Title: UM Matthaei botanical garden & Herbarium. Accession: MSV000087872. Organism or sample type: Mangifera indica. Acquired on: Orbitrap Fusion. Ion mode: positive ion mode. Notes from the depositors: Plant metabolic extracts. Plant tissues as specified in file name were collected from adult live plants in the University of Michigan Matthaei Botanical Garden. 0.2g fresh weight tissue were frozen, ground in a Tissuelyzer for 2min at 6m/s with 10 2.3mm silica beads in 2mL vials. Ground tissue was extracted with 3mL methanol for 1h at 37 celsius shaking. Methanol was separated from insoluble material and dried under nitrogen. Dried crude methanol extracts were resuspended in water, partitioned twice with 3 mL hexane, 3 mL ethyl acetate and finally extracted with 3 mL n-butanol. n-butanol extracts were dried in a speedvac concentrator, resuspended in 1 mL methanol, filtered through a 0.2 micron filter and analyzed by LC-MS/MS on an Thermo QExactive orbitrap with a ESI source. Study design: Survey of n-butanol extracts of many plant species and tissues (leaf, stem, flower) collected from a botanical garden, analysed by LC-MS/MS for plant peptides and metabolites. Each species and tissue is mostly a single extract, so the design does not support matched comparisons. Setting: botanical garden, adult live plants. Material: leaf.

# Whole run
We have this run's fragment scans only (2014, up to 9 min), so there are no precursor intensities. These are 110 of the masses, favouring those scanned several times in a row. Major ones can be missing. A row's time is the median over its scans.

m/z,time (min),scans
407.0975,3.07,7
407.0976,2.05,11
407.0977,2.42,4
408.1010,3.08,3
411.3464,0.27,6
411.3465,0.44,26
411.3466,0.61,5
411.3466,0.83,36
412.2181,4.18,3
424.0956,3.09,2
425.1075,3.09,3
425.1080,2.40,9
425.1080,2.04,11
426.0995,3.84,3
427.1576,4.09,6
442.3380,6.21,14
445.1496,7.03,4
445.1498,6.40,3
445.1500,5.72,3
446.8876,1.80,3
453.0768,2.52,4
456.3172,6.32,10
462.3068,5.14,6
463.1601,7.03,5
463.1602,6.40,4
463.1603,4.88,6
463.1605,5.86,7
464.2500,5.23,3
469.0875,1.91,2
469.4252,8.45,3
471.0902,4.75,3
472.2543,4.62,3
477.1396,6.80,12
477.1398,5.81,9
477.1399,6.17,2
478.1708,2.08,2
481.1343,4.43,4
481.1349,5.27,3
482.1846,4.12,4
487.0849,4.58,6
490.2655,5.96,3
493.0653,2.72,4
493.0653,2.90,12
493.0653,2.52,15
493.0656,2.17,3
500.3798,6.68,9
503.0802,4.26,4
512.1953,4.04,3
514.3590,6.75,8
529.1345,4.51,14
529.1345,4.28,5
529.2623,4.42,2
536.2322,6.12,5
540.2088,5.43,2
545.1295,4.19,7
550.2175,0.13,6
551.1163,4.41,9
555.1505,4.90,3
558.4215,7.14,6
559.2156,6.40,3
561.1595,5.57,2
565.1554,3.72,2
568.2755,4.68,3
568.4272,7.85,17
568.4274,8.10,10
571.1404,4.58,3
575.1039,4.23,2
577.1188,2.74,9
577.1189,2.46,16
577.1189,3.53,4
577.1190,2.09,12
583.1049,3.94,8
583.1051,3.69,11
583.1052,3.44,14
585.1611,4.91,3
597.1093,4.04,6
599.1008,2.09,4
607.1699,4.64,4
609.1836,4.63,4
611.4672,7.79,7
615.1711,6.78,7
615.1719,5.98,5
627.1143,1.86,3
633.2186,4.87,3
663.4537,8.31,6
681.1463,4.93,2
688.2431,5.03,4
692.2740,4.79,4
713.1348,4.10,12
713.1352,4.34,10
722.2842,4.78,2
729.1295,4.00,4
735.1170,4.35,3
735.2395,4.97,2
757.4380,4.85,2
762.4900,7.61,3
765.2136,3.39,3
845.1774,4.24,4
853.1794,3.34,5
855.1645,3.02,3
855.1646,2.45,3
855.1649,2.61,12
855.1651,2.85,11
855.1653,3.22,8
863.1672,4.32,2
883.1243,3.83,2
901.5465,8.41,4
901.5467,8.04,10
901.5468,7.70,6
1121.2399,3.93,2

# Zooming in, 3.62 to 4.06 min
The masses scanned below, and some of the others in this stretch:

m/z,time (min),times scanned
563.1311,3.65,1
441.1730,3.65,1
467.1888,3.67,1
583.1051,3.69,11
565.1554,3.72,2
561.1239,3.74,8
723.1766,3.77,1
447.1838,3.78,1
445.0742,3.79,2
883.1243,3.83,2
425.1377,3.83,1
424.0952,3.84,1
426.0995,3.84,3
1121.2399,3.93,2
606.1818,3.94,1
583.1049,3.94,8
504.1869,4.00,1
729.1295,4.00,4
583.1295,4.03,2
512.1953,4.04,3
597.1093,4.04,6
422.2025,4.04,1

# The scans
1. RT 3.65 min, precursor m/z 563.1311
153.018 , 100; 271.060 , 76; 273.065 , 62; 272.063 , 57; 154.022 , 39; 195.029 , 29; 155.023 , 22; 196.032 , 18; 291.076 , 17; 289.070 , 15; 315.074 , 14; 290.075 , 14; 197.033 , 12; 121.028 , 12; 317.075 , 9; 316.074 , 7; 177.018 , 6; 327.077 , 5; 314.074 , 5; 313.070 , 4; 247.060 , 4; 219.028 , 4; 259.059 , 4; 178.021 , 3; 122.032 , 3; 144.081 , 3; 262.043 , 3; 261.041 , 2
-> The ion is C26H25O14+. What was isolated is the M+2 isotope of that ion.

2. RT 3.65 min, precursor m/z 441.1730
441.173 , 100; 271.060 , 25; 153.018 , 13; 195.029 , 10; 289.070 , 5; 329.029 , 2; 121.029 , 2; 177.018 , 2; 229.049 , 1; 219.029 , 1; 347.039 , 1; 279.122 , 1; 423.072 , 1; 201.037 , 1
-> Tentative composition C19H30NaO10+. This scan alone may not settle the call.

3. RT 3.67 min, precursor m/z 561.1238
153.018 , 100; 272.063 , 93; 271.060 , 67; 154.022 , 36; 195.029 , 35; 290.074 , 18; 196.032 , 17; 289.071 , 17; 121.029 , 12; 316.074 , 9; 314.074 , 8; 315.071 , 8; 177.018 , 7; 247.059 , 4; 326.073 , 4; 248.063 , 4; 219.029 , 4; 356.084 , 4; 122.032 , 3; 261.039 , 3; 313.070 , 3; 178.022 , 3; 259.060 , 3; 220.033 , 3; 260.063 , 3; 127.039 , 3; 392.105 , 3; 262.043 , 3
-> [M+H]+ of C26H24O14; a weak lead is O=C(OC1C(c2c(O)cc(O)c(C(=O)c3ccc(O)cc3)c2O)OC(CO)C(O)C1O)c1cc(O)c(O)c(O)c1 or something close to it. Likely class: Organooxygen compounds.
Peak assignments: 121.029: C7H5O2+; 153.018: C7H5O4+; 177.018: C9H5O4+; 195.029: C9H7O5+; 247.059: C13H11O5+; 271.060: C15H11O5+; 289.071: C15H13O6+; 315.071: C13H15O9+
Ranked candidates for C26H24O14 [M+H]+: O=C(OC1C(c2c(O)cc(O)c(C(=O)c3ccc(O)cc3)c2O)OC(CO)C(O)C1O)c1cc(O)c(O)c(O)c1: 0.10; something else: 0.90

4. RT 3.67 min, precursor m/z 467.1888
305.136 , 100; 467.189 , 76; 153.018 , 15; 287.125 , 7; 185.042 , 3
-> C21H32NaO10+; most likely C21H32O10 as [M+Na]+. No structure assigned.
Peak assignments: 153.018: C7H5O4+; 287.125: C15H20NaO4+ (C6H12O6 lost); 305.136: C15H22NaO5+ (C6H10O5 lost); 467.189: C21H32NaO10+ precursor

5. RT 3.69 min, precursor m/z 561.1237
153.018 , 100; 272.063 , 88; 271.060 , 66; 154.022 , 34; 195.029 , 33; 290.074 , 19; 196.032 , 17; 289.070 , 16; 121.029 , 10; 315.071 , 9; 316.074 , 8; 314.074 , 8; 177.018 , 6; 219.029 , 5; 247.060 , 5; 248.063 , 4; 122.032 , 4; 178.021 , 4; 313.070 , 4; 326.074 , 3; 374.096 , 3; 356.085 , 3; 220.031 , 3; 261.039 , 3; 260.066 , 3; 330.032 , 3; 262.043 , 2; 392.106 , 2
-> [M+H]+ of C26H24O14; a weak lead is O=C(OC1C(c2c(O)cc(O)c(C(=O)c3ccc(O)cc3)c2O)OC(CO)C(O)C1O)c1cc(O)c(O)c(O)c1 or something close to it. Likely class: Organooxygen compounds.
Peak assignments: 121.029: C7H5O2+; 153.018: C7H5O4+; 177.018: C9H5O4+; 195.029: C9H7O5+; 219.029: C11H7O5+; 247.060: C13H11O5+; 271.060: C15H11O5+; 289.070: C15H13O6+; 315.071: C13H15O9+
Ranked candidates for C26H24O14 [M+H]+: O=C(OC1C(c2c(O)cc(O)c(C(=O)c3ccc(O)cc3)c2O)OC(CO)C(O)C1O)c1cc(O)c(O)c(O)c1: 0.10; something else: 0.90

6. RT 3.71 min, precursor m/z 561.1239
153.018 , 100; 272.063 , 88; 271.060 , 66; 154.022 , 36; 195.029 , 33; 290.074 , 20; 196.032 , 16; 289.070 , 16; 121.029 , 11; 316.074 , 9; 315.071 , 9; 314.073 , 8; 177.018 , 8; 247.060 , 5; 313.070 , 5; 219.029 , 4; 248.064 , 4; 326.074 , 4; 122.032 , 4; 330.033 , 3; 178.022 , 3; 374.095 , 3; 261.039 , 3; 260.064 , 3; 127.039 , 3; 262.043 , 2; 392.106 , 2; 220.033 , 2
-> [M+H]+ of C26H24O14; a weak lead is O=C(OC1C(c2c(O)cc(O)c(C(=O)c3ccc(O)cc3)c2O)OC(CO)C(O)C1O)c1cc(O)c(O)c(O)c1 or something close to it. Likely class: Organooxygen compounds.
Peak assignments: 121.029: C7H5O2+; 153.018: C7H5O4+; 177.018: C9H5O4+; 195.029: C9H7O5+; 219.029: C11H7O5+; 247.060: C13H11O5+; 271.060: C15H11O5+; 289.070: C15H13O6+; 313.070: C17H13O6+; 315.071: C13H15O9+
Ranked candidates for C26H24O14 [M+H]+: O=C(OC1C(c2c(O)cc(O)c(C(=O)c3ccc(O)cc3)c2O)OC(CO)C(O)C1O)c1cc(O)c(O)c(O)c1: 0.10; something else: 0.90

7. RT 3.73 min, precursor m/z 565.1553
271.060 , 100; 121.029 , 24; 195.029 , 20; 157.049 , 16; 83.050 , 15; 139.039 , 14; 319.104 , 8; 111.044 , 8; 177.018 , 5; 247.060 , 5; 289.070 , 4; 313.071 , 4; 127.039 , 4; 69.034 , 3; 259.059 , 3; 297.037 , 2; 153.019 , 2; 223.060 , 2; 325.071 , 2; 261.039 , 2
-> Likely Apiin, O=c1cc(-c2ccc(O)cc2)oc2cc(OC3OC(CO)C(O)C(O)C3OC3OCC(O)(CO)C3O)cc(O)c12 or a close isomer (C26H28O14, [M+H]+).
Peak assignments: 83.050: C5H7O+; 111.044: C6H7O2+; 121.029: C7H5O2+; 139.039: C7H7O3+; 157.049: C7H9O4+; 177.018: C9H5O4+; 195.029: C9H7O5+; 247.060: C13H11O5+; 271.060: C15H11O5+; 289.070: C15H13O6+; 313.071: C17H13O6+
Ranked candidates for C26H28O14 [M+H]+: Apiin, O=c1cc(-c2ccc(O)cc2)oc2cc(OC3OC(CO)C(O)C(O)C3OC3OCC(O)(CO)C3O)cc(O)c12: 0.28; something else: 0.72

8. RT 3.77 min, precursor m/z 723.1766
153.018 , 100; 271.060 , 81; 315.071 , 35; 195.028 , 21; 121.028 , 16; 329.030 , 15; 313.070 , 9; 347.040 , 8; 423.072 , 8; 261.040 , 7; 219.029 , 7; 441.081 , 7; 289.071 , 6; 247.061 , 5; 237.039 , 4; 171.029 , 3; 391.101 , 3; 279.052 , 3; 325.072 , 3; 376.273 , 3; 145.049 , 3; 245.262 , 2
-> C32H35O19+; most likely C32H34O19 as [M+H]+. No structure assigned. Likely class: Organooxygen compounds.
Peak assignments: 121.028: C7H5O2+; 153.018: C7H5O4+; 195.028: C9H7O5+; 219.029: C11H7O5+; 237.039: C11H9O6+; 247.061: C13H11O5+; 261.040: C13H9O6+; 271.060: C15H11O5+; 289.071: C15H13O6+; 313.070: C17H13O6+; 315.071: C13H15O9+; 329.030: C16H9O8+; 347.040: C16H11O9+; 423.072: C22H15O9+; 441.081: C22H17O10+
Ranked candidates for C32H34O19 [M+H]+: O=C(OC1C(c2c(OC3OC(CO)C(O)C(O)C3O)cc(O)c(C(=O)c3ccc(O)cc3)c2O)OC(CO)C(O)C1O)c1cc(O)c(O)c(O)c1 (in silico): 0.04; O=C(OC1C(c2c(O)cc(O)c(C(=O)c3ccc(O)cc3)c2O)OC(CO)C(O)C1O)c1cc(O)c(O)c(OC2OC(CO)C(O)C(O)C2O)c1 (in silico): 0.03; O=C(OC1C(c2c(O)cc(O)c(C(=O)c3ccc(O)cc3)c2O)OC(CO)C(O)C1O)c1cc(O)c(OC2OC(CO)C(O)C(O)C2O)c(O)c1 (in silico): 0.03; something else: 0.90

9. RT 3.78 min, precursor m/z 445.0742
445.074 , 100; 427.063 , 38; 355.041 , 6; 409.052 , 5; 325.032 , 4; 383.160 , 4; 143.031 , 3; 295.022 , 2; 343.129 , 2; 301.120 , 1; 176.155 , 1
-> Likely Mangiferin, O=c1c2cc(O)c(O)cc2oc2cc(O)c(C3OC(CO)C(O)C(O)C3O)c(O)c12 or a close isomer (C19H18O11, [M+Na]+). This scan alone may not settle the call.
Peak assignments: 143.031: C4H8NaO4+; 295.022: C14H8NaO6+ (C5H10O5 lost); 325.032: C15H10NaO7+ (C4H8O4 lost); 355.041: C16H12NaO8+ (C3H6O3 lost); 427.063: C19H16NaO10+ (H2O lost); 445.074: C19H18NaO11+ precursor
Ranked candidates for C19H18O11 [M+Na]+: Mangiferin, O=c1c2cc(O)c(O)cc2oc2cc(O)c(C3OC(CO)C(O)C(O)C3O)c(O)c12: 0.27; Isomangiferin, O=c1c2cc(O)c(O)cc2oc2c(C3OC(CO)C(O)C(O)C3O)c(O)cc(O)c12: 0.05; O=c1c2c(O)cc(O)cc2oc2cc(O)c(C3OC(CO)C(O)C(O)C3O)c(O)c12: 0.03; something else: 0.65

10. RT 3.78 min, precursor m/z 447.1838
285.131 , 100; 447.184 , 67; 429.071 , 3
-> C18H32NaO11+; most likely C18H32O11 as [M+Na]+. No structure assigned. Another ion of the same compound would help confirm this.
Peak assignments: 285.131: C12H22NaO6+ (C6H10O5 lost); 447.184: C18H32NaO11+ precursor

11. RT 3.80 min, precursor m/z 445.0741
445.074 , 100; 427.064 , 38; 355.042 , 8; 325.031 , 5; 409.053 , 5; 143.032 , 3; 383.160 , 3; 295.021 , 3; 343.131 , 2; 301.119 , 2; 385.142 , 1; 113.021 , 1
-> [M+Na]+ of C19H18O11; a weak lead is Mangiferin, O=c1c2cc(O)c(O)cc2oc2cc(O)c(C3OC(CO)C(O)C(O)C3O)c(O)c12 or something close to it. This scan alone may not settle the call.
Peak assignments: 143.032: C4H8NaO4+; 295.021: C14H8NaO6+ (C5H10O5 lost); 325.031: C15H10NaO7+ (C4H8O4 lost); 355.042: C16H12NaO8+ (C3H6O3 lost); 427.064: C19H16NaO10+ (H2O lost); 445.074: C19H18NaO11+ precursor
Ranked candidates for C19H18O11 [M+Na]+: Mangiferin, O=c1c2cc(O)c(O)cc2oc2cc(O)c(C3OC(CO)C(O)C(O)C3O)c(O)c12: 0.27; Isomangiferin, O=c1c2cc(O)c(O)cc2oc2c(C3OC(CO)C(O)C(O)C3O)c(O)cc(O)c12: 0.05; O=c1c2c(O)cc(O)cc2oc2cc(O)c(C3OC(CO)C(O)C(O)C3O)c(O)c12: 0.03; something else: 0.65

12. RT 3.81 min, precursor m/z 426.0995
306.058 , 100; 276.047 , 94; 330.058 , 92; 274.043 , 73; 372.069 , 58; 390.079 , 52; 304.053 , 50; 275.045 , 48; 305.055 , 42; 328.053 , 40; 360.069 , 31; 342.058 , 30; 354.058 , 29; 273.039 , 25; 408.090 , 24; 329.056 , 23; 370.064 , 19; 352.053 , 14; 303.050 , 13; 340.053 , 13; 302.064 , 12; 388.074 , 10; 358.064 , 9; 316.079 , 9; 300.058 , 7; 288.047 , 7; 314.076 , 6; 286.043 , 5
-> Losses from the precursor: H2O to 408.090, 2 H2O to 390.079, 3 H2O to 372.069. Ranked ion formulas (unconfirmed): C14H24N3O8S2+, score 0.35. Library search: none.

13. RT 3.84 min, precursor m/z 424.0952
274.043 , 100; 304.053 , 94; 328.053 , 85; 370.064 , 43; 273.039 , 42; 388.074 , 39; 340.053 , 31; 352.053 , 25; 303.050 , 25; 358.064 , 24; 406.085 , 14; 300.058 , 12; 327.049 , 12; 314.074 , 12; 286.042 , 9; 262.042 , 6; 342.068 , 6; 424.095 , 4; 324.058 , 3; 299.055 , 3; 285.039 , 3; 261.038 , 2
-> The ion is C19H19O11+. What was isolated is the M+1 isotope of that ion.

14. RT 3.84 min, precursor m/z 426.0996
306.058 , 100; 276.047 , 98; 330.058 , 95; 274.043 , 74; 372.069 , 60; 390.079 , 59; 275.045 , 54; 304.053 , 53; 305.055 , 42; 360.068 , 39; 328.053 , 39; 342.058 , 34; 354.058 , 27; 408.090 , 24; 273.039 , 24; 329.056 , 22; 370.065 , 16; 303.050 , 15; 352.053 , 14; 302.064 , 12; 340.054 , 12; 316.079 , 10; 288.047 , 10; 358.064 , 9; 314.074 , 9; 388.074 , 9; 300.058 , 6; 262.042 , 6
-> Losses from the precursor: 2 H2O to 390.079, 3 H2O to 372.069. Formula: undetermined. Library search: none.

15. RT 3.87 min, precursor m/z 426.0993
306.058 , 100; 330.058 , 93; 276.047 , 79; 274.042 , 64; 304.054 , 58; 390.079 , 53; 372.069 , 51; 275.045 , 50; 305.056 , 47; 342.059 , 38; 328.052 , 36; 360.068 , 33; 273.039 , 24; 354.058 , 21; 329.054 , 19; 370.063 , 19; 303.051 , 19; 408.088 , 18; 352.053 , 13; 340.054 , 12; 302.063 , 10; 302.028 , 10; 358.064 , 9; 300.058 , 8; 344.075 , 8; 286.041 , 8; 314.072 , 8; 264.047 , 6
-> Losses from the precursor: H2O to 408.088, 2 H2O to 390.079. Formula: undetermined. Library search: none.

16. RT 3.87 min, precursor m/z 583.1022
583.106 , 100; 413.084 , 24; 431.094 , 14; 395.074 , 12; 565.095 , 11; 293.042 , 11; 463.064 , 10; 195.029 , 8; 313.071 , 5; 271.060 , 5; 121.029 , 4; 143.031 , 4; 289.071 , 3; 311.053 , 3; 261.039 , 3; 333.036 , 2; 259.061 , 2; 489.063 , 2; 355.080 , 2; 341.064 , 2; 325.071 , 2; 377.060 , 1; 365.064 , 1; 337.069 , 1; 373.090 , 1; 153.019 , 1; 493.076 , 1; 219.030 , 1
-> Ranked ion formulas (unconfirmed): C21H24N2NaO16+, score 0.21. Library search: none.

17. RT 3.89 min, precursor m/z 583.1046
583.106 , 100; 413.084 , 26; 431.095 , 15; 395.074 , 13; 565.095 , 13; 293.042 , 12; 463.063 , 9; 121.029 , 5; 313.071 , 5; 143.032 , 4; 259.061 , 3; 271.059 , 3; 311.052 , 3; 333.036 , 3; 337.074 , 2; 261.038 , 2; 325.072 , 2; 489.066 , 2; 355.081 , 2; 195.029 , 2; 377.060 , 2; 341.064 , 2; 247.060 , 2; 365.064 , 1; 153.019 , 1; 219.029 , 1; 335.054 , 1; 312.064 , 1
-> Level 3: C26H24O14 | [M+Na]+ | O=C(OC1C(c2c(O)cc(O)c(C(=O)c3ccc(O)cc3)c2O)OC(CO)C(O)C1O)c1cc(O)c(O)c(O)c1 or isomer. Compound class: Organic oxygen compounds / Organooxygen compounds.
Peak assignments: 121.029: C7H5O2+; 143.032: C4H8NaO4+; 153.019: C7H5O4+; 195.029: C9H7O5+; 219.029: C11H7O5+; 261.038: C13H9O6+; 271.059: C15H11O5+; 293.042: C15H10NaO5+; 311.052: C15H12NaO6+; 313.071: C17H13O6+; 333.036: C17H10NaO6+; 341.064: C16H14NaO7+; 365.064: C18H14NaO7+; 395.074: C19H16NaO8+ (C7H8O6 lost); 413.084: C19H18NaO9+ (C7H6O5 lost); 431.095: C19H20NaO10+ (C7H4O4 lost); 463.063: C22H16NaO10+ (C4H8O4 lost); 565.095: C26H22NaO13+ (H2O lost); 583.106: C26H24NaO14+ precursor

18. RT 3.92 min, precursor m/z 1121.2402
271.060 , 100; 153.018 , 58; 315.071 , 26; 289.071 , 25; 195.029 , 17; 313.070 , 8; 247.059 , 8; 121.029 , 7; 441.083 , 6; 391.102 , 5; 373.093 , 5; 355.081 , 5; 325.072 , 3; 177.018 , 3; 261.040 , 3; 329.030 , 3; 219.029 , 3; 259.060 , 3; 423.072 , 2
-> Likely O=C(OC1C(c2c(O)cc(O)c(C(=O)c3ccc(O)cc3)c2O)OC(CO)C(O)C1O)c1cc(O)c(O)c(O)c1 or a close isomer (C26H24O14, [2M+H]+). Likely class: Organooxygen compounds. Another ion of the same compound would help confirm this.
Peak assignments: 121.029: C7H5O2+; 153.018: C7H5O4+; 195.029: C9H7O5+; 247.059: C13H11O5+; 271.060: C15H11O5+; 289.071: C15H13O6+; 313.070: C17H13O6+; 315.071: C13H15O9+; 355.081: C19H15O7+; 373.093: C19H17O8+; 391.102: C19H19O9+; 441.083: C22H17O10+

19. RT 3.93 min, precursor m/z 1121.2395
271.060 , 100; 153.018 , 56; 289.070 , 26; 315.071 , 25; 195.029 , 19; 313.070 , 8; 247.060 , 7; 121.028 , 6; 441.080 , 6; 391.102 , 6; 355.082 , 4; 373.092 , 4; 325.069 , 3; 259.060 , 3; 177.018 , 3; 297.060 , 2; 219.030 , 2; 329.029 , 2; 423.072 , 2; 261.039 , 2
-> Likely O=C(OC1C(c2c(O)cc(O)c(C(=O)c3ccc(O)cc3)c2O)OC(CO)C(O)C1O)c1cc(O)c(O)c(O)c1 or a close isomer (C26H24O14, [2M+H]+). Likely class: Organooxygen compounds. Another ion of the same compound would help confirm this.
Peak assignments: 121.028: C7H5O2+; 153.018: C7H5O4+; 195.029: C9H7O5+; 247.060: C13H11O5+; 271.060: C15H11O5+; 289.070: C15H13O6+; 313.070: C17H13O6+; 315.071: C13H15O9+; 355.082: C19H15O7+; 391.102: C19H19O9+; 441.080: C22H17O10+

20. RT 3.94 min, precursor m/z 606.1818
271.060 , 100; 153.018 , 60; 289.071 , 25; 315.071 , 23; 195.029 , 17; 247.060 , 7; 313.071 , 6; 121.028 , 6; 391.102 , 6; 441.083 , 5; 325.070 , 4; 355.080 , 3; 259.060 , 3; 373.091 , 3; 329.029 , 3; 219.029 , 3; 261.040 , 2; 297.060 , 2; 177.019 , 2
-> Tentative composition C28H32NO14+.
Peak assignments: 121.028: C7H5O2+; 153.018: C7H5O4+; 195.029: C9H7O5+; 247.060: C13H11O5+; 271.060: C15H11O5+; 289.071: C15H13O6+; 313.071: C17H13O6+; 315.071: C13H15O9+; 391.102: C19H19O9+; 441.083: C22H17O10+ (C6H15NO4 lost)

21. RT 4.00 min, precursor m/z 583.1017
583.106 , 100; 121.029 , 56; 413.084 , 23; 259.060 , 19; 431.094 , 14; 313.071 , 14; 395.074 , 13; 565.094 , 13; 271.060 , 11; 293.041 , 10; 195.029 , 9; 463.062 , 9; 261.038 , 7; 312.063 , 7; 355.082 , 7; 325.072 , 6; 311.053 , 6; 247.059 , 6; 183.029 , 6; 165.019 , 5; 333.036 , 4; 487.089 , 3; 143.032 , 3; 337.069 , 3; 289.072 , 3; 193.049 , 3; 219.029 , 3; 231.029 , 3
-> Formula: undetermined. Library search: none.

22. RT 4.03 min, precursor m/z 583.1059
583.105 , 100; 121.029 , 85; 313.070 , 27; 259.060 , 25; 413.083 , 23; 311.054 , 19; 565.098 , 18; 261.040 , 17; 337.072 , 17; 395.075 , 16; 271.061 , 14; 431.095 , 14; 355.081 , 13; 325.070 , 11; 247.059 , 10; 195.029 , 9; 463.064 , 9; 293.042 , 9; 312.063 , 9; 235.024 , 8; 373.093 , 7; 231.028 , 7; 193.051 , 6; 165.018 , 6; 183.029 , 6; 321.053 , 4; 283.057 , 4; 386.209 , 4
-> Likely O=C(OC1C(c2c(O)cc(O)c(C(=O)c3ccc(O)cc3)c2O)OC(CO)C(O)C1O)c1cc(O)c(O)c(O)c1 or a close isomer (C26H24O14, [M+Na]+). Likely class: Organooxygen compounds. Another ion of the same compound would help confirm this.
Peak assignments: 121.029: C7H5O2+; 165.018: C8H5O4+; 183.029: C8H7O5+; 195.029: C9H7O5+; 231.028: C12H7O5+; 235.024: C11H7O6+; 247.059: C13H11O5+; 259.060: C14H11O5+; 261.040: C13H9O6+; 271.061: C15H11O5+; 283.057: C14H12NaO5+; 293.042: C15H10NaO5+; 311.054: C17H11O6+; 312.063: C17H12O6+•; 313.070: C17H13O6+; 325.070: C18H13O6+; 337.072: C19H13O6+; 355.081: C19H15O7+; 373.093: C19H17O8+; 413.083: C19H18NaO9+ (C7H6O5 lost); 431.095: C19H20NaO10+ (C7H4O4 lost); 463.064: C22H16NaO10+ (C4H8O4 lost); 565.098: C26H22NaO13+ (H2O lost); 583.105: C26H24NaO14+ precursor

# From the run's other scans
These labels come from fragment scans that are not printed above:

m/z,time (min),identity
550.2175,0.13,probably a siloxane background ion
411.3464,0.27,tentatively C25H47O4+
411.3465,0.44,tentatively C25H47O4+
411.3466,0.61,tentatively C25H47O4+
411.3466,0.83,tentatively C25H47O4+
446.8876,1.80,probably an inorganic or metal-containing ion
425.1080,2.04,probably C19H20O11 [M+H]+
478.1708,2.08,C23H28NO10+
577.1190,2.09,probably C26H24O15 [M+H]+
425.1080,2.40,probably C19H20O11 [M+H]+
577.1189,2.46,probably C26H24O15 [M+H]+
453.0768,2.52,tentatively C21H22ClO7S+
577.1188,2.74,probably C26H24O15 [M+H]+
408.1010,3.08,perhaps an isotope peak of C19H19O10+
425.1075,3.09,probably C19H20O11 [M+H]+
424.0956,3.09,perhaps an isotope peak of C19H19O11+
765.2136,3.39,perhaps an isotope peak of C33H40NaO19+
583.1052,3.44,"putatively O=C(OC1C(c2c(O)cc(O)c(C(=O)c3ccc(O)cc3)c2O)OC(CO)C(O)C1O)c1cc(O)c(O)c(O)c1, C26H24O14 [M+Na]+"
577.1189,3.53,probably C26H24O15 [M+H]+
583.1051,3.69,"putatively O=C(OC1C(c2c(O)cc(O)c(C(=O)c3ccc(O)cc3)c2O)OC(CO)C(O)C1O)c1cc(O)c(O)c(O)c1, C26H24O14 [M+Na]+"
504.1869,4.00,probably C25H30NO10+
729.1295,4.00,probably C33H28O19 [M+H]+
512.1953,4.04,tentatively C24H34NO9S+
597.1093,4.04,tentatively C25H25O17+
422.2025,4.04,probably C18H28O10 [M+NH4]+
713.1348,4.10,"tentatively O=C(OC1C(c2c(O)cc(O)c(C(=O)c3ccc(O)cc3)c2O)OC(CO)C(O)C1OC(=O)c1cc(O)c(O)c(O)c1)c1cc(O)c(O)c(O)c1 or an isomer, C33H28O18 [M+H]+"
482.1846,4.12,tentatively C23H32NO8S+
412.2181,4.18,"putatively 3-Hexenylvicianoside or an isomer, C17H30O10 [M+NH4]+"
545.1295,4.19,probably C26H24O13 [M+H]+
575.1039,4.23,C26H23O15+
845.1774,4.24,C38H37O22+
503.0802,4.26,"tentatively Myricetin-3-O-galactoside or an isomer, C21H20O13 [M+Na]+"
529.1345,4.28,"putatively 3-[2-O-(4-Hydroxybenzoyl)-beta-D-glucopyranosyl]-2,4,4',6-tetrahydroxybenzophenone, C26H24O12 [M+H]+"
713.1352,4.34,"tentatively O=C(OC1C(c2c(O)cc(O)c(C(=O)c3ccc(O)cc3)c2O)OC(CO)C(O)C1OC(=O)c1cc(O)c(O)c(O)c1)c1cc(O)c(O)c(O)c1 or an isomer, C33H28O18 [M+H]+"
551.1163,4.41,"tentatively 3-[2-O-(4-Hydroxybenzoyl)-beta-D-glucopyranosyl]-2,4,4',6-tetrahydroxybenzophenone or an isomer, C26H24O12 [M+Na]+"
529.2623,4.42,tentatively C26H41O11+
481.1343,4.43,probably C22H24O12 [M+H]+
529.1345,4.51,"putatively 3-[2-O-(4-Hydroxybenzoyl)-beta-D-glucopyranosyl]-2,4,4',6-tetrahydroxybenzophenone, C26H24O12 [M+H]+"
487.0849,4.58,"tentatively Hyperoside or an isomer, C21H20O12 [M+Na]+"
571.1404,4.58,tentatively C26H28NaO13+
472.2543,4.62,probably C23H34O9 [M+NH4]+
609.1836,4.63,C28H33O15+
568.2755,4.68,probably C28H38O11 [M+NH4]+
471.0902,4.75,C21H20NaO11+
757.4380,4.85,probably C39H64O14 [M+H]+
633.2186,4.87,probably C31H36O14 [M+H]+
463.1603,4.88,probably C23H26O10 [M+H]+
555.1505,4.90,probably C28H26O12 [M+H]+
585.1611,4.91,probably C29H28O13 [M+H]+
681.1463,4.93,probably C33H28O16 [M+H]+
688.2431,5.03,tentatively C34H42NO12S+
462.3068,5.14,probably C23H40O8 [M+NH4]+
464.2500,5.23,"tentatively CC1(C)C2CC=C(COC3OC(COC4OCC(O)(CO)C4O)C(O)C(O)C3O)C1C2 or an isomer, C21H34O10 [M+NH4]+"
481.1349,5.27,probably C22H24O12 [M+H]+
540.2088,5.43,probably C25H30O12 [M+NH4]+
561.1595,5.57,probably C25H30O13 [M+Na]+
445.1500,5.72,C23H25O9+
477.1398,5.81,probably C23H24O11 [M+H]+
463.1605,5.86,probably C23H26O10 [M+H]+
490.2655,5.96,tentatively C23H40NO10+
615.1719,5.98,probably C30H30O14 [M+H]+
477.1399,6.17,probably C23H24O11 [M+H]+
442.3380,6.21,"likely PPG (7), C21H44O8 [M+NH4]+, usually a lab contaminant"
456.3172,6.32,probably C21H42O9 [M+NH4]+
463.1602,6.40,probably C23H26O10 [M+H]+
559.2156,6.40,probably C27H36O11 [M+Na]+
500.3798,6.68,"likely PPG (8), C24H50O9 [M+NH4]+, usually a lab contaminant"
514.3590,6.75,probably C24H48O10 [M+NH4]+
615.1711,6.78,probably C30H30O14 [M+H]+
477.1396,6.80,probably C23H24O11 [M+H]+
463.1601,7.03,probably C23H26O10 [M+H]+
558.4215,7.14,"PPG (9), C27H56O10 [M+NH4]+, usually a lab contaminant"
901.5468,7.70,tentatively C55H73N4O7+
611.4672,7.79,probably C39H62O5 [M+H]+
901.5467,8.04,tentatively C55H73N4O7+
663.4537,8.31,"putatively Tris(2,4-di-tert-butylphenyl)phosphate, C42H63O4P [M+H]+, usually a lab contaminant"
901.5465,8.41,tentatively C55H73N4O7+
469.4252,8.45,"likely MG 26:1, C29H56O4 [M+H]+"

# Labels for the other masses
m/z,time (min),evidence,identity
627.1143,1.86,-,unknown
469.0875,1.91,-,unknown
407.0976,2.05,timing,probably [M+H-H2O]+ of the molecule that gives 425.1080 (C19H20O11)
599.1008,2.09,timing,probably [M+Na]+ of the molecule that gives 577.1190 (C26H24O15)
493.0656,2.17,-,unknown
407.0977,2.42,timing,probably [M+H-H2O]+ of the molecule that gives 425.1080 (C19H20O11)
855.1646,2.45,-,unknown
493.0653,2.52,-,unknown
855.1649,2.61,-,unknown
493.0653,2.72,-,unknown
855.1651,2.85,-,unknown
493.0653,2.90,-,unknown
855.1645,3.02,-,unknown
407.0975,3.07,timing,probably [M+H-H2O]+ of the molecule that gives 425.1075 (C19H20O11)
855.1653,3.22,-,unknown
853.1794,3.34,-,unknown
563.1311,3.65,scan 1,perhaps an isotope peak of C26H25O14+
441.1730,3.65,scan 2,tentatively C19H30NaO10+
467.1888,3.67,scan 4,probably C21H32O10 [M+Na]+
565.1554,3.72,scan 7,"likely Apiin or an isomer, C26H28O14 [M+H]+"
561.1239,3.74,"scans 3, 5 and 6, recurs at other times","tentatively O=C(OC1C(c2c(O)cc(O)c(C(=O)c3ccc(O)cc3)c2O)OC(CO)C(O)C1O)c1cc(O)c(O)c(O)c1 or an isomer, C26H24O14 [M+H]+ (perhaps background, or a peak's tail)"
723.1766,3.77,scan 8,probably C32H34O19 [M+H]+
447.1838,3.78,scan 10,probably C18H32O11 [M+Na]+
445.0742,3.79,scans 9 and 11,"likely Mangiferin or an isomer, C19H18O11 [M+Na]+"
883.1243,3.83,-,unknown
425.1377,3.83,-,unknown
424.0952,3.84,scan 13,perhaps an isotope peak of C19H19O11+
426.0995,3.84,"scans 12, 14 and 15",unknown
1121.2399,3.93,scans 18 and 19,"likely O=C(OC1C(c2c(O)cc(O)c(C(=O)c3ccc(O)cc3)c2O)OC(CO)C(O)C1O)c1cc(O)c(O)c(O)c1 or an isomer, C26H24O14 [2M+H]+"
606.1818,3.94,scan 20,tentatively C28H32NO14+
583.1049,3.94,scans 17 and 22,"likely O=C(OC1C(c2c(O)cc(O)c(C(=O)c3ccc(O)cc3)c2O)OC(CO)C(O)C1O)c1cc(O)c(O)c(O)c1 or an isomer, C26H24O14 [M+Na]+"
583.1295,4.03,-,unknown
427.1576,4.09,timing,probably [M+Na]+ of the molecule that gives 422.2025 (C18H28O10)
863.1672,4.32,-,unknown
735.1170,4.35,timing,probably [M+Na]+ of the molecule that gives 713.1352 (C33H28O18)
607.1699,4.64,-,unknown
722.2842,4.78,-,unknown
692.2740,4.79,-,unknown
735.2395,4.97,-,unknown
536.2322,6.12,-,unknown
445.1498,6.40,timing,probably [M+H-H2O]+ of the molecule that gives 463.1602 (C23H26O10)
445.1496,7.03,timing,probably [M+H-H2O]+ of the molecule that gives 463.1601 (C23H26O10)
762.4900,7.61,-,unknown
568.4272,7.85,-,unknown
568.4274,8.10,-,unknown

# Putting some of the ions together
- At 2.04 min, 2 masses probably come from one molecule, C19H20O11: 425.1080 [M+H]+ and 407.0976 [M+H-H2O]+.
- At 2.09 min, 2 masses probably come from one molecule, C26H24O15: 577.1190 [M+H]+ and 599.1008 [M+Na]+.
- At 2.40 min, 2 masses probably come from one molecule, C19H20O11: 425.1080 [M+H]+ and 407.0977 [M+H-H2O]+.
- At 3.09 min, 2 masses probably come from one molecule, C19H20O11: 425.1075 [M+H]+ and 407.0975 [M+H-H2O]+.
- At 4.04 min, 2 masses probably come from one molecule, C18H28O10: 422.2025 [M+NH4]+ and 427.1576 [M+Na]+.
- At 4.34 min, 2 masses probably come from one molecule, tentatively O=C(OC1C(c2c(O)cc(O)c(C(=O)c3ccc(O)cc3)c2O)OC(CO)C(O)C1OC(=O)c1cc(O)c(O)c(O)c1)c1cc(O)c(O)c(O)c1 or an isomer (C33H28O18): 713.1352 [M+H]+ and 735.1170 [M+Na]+.
- At 6.40 min, 2 masses probably come from one molecule, C23H26O10: 463.1602 [M+H]+ and 445.1498 [M+H-H2O]+.
- At 7.03 min, 2 masses probably come from one molecule, C23H26O10: 463.1601 [M+H]+ and 445.1496 [M+H-H2O]+.